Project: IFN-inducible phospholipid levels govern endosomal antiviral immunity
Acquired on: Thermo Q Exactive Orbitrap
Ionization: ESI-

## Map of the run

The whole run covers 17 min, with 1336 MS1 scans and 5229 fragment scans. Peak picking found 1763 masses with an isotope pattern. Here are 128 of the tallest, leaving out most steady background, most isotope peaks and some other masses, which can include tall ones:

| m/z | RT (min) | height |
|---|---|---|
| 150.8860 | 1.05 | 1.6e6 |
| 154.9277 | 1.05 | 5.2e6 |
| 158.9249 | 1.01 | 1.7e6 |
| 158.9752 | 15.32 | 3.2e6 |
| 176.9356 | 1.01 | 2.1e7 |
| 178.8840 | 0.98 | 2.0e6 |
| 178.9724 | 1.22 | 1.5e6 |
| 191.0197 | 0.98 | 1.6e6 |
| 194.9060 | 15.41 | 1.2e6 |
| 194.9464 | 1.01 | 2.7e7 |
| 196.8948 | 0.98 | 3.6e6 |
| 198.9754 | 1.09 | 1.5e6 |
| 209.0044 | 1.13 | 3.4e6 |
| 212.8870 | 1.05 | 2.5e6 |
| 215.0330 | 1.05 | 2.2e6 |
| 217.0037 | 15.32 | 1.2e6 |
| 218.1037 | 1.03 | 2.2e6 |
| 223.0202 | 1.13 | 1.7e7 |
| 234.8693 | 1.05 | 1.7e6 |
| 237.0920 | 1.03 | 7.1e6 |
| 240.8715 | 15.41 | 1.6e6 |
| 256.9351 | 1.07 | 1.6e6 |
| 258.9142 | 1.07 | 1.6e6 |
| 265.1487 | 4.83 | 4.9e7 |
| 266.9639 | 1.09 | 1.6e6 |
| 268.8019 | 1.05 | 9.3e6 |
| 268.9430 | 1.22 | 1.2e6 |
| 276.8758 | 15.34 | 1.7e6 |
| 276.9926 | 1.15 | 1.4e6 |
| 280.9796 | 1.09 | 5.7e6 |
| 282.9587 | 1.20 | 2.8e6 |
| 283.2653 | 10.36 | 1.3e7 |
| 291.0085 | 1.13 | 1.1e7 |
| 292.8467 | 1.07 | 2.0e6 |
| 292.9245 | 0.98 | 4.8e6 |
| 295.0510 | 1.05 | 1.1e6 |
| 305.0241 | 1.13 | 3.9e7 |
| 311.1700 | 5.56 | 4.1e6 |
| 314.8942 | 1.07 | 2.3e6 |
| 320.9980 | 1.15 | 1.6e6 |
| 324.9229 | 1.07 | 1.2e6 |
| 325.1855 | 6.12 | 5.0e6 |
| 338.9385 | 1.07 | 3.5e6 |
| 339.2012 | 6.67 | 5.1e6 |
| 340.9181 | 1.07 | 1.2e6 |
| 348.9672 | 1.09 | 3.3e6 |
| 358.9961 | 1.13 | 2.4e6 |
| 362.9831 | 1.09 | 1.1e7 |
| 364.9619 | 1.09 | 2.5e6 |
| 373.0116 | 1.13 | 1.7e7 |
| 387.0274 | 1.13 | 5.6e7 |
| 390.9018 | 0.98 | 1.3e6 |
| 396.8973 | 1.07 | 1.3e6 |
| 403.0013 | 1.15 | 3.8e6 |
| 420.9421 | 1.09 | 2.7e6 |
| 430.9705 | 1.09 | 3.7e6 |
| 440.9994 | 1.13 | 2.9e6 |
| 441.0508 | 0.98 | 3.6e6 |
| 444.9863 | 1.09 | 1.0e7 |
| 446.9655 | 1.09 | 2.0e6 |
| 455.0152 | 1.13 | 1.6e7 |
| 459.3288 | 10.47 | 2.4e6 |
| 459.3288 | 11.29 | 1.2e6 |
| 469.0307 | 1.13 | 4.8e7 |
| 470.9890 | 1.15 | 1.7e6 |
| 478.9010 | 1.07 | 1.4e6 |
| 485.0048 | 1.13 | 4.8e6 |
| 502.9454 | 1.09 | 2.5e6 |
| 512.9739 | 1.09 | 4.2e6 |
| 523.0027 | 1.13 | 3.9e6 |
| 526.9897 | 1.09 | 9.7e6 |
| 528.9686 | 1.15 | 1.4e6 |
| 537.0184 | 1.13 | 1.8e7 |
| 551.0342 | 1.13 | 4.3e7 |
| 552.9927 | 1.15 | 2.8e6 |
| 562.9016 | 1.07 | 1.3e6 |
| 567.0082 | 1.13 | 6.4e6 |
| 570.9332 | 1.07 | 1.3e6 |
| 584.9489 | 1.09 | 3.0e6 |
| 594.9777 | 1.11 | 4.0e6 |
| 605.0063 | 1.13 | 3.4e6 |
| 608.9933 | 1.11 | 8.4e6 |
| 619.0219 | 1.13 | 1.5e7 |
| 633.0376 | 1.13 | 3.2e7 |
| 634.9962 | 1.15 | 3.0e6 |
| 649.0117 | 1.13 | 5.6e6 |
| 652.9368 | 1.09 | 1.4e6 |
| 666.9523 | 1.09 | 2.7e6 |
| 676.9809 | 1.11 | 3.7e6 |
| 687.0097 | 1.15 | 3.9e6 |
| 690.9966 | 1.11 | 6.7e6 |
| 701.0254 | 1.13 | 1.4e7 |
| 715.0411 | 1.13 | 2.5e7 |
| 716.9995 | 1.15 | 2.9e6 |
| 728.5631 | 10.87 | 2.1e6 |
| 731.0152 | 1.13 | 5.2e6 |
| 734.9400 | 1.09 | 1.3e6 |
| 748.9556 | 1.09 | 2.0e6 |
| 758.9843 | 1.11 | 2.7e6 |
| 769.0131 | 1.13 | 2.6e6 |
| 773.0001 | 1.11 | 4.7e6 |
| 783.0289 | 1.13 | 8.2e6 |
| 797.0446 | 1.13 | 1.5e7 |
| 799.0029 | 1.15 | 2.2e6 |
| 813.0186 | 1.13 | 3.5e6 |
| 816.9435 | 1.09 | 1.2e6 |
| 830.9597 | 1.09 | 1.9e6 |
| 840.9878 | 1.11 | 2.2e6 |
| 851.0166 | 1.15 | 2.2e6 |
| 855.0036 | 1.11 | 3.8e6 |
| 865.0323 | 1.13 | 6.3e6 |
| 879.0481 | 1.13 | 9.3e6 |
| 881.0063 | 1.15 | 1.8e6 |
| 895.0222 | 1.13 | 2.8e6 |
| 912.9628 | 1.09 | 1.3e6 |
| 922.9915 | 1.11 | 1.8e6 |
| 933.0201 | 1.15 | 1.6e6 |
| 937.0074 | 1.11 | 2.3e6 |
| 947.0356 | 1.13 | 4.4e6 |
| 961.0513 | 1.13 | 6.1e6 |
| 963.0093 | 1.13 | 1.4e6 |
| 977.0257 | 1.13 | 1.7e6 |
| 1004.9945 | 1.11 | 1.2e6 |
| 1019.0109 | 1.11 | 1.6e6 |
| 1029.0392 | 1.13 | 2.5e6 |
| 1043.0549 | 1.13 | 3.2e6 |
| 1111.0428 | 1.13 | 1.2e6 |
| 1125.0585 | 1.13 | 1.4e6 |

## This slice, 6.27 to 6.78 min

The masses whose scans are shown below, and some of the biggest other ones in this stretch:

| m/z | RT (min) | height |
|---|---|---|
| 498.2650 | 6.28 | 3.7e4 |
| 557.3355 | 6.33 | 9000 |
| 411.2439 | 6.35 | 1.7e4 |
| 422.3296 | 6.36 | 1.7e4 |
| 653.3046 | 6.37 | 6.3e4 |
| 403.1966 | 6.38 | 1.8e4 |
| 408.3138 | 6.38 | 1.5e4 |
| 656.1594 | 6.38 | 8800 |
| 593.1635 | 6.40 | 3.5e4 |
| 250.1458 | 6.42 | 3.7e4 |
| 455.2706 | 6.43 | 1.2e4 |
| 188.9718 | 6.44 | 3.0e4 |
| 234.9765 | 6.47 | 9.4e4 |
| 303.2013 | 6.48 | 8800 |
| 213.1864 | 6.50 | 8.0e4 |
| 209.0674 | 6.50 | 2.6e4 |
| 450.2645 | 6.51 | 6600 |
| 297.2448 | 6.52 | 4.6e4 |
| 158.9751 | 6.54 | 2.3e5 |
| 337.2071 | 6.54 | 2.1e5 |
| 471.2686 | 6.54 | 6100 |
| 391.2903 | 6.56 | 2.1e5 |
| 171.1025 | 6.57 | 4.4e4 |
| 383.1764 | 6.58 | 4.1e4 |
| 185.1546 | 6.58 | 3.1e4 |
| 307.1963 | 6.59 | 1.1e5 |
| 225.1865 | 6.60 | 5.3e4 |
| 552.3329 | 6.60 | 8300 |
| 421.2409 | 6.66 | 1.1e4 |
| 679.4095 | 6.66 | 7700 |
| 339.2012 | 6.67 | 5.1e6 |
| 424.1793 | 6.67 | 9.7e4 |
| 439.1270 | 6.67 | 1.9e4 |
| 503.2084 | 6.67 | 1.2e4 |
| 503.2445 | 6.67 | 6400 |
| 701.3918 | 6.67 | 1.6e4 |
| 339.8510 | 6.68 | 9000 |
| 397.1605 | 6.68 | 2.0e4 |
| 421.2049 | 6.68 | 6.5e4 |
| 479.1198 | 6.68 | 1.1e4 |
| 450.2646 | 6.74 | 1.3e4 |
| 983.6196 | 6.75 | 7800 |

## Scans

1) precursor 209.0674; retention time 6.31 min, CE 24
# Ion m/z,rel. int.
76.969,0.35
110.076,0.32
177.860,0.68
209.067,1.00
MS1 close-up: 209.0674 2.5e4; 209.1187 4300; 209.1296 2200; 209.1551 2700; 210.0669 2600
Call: Reads as inorganic or metal-containing ion. This scan alone may not settle the call. Estimated probability 0.78.

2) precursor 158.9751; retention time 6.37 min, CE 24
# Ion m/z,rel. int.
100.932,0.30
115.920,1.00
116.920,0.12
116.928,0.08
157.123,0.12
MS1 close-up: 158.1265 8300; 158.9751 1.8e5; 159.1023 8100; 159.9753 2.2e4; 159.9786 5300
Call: Reads as inorganic or metal-containing ion. Estimated probability 0.80.

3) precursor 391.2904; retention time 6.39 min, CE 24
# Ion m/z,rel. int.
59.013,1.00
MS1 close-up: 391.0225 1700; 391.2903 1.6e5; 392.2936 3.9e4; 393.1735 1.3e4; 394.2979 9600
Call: Formula candidates: C21H43O4S-, score 0.20.

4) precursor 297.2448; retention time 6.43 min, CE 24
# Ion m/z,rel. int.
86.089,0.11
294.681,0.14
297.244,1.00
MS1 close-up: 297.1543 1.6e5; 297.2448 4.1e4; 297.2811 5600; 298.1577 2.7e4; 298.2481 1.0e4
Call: Best ion formula, uncertain: C18H33O3-. This scan alone may not settle the call. The spectrum may be mixed.

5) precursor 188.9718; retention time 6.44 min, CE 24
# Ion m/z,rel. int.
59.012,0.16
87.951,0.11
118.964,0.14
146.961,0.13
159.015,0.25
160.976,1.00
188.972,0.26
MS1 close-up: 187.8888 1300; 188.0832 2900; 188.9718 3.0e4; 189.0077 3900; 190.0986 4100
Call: Precursor loses CO to 160.976, C2H2O to 146.961.

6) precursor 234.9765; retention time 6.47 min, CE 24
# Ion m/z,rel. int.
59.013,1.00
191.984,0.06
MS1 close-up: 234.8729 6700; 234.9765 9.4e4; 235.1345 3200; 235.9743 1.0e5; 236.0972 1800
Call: Formula candidates: C3H9O8P2-, score 0.09.

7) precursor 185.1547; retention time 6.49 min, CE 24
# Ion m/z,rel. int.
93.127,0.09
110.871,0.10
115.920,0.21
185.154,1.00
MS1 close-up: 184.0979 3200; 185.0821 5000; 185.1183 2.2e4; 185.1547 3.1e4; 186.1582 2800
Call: Best ion formula, uncertain: C11H21O2-.

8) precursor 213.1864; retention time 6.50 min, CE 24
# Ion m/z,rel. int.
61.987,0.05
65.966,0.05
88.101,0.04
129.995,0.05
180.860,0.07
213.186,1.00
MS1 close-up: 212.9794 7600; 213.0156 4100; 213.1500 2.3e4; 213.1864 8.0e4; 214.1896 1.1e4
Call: Best ion formula, uncertain: C13H25O2-. This scan alone may not settle the call.

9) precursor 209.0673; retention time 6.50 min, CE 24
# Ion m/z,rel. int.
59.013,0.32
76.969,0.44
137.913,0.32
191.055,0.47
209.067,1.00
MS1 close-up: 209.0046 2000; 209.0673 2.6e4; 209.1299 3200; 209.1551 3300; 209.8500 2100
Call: Reads as inorganic or metal-containing ion. This scan alone may not settle the call. Estimated probability 0.78.

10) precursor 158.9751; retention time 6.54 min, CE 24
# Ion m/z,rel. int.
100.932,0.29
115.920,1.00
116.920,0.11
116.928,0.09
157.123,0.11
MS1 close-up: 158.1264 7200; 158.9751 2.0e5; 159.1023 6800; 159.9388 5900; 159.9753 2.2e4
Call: Reads as inorganic or metal-containing ion. Estimated probability 0.80.

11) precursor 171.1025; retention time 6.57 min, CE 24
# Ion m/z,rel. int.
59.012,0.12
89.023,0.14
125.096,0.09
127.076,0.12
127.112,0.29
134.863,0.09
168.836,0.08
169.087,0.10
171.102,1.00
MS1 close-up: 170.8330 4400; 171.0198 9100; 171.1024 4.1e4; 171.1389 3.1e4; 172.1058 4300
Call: Best ion formula, uncertain: C9H15O3-. This scan alone may not settle the call. The spectrum may be mixed.

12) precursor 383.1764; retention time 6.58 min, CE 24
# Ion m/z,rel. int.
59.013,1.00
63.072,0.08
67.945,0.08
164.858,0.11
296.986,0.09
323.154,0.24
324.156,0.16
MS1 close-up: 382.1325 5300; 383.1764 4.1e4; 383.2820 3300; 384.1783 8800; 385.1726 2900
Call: Precursor loses C2H4O2 to 323.154. Formula candidates: C25H23N2O2-, score 0.21.

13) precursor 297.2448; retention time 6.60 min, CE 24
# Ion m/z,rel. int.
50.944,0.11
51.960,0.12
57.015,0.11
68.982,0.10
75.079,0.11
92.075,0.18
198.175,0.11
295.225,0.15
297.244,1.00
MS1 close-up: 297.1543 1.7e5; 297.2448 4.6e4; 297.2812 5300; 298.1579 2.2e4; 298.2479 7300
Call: Best ion formula, uncertain: C18H33O3-. This scan alone may not settle the call. The spectrum may be mixed.

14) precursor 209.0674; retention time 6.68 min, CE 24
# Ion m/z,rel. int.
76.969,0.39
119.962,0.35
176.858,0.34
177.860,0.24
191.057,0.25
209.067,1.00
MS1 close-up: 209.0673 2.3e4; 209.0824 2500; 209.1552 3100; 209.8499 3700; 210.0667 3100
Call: Reads as inorganic or metal-containing ion. This scan alone may not settle the call. Estimated probability 0.78.

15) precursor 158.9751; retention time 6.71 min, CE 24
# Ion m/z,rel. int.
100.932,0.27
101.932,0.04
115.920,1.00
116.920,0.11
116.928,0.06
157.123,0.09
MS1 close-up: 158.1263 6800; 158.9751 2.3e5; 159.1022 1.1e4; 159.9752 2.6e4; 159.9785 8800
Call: Reads as inorganic or metal-containing ion. Estimated probability 0.80.

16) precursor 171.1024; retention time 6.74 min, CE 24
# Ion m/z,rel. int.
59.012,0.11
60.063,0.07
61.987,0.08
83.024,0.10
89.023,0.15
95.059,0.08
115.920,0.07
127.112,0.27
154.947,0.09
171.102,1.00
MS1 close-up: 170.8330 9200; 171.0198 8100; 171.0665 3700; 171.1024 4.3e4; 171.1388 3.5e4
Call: Best ion formula, uncertain: C9H15O3-. This scan alone may not settle the call. The spectrum may be mixed.

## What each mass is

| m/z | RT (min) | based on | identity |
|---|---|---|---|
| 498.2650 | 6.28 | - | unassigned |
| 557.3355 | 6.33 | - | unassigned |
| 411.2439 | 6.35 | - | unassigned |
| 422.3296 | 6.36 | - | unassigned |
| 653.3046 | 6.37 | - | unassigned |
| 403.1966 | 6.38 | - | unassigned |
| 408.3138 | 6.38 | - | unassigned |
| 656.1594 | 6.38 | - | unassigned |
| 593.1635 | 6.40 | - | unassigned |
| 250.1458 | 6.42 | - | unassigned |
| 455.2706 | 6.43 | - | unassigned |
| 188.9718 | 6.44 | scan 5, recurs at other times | unassigned (perhaps background, or a peak's tail) |
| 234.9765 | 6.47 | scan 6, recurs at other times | unassigned (perhaps background, or a peak's tail) |
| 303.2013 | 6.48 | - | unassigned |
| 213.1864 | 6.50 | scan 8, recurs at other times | tentatively C13H25O2- (perhaps background, or a peak's tail) |
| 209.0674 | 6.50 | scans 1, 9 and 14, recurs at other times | probably an inorganic or metal-containing ion (perhaps background, or a peak's tail) |
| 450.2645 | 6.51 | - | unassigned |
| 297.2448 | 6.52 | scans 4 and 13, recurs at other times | tentatively C18H33O3- (the spectrum may be mixed) (perhaps background, or a peak's tail) |
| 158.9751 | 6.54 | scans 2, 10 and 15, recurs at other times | probably an inorganic or metal-containing ion (perhaps background, or a peak's tail) |
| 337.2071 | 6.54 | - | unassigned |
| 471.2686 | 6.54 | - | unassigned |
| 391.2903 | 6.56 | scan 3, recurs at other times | unassigned (perhaps background, or a peak's tail) |
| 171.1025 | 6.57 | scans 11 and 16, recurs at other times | tentatively C9H15O3- (the spectrum may be mixed) (perhaps background, or a peak's tail) |
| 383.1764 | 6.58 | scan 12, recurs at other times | unassigned (perhaps background, or a peak's tail) |
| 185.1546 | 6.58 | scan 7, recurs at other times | tentatively C11H21O2- (perhaps background, or a peak's tail) |
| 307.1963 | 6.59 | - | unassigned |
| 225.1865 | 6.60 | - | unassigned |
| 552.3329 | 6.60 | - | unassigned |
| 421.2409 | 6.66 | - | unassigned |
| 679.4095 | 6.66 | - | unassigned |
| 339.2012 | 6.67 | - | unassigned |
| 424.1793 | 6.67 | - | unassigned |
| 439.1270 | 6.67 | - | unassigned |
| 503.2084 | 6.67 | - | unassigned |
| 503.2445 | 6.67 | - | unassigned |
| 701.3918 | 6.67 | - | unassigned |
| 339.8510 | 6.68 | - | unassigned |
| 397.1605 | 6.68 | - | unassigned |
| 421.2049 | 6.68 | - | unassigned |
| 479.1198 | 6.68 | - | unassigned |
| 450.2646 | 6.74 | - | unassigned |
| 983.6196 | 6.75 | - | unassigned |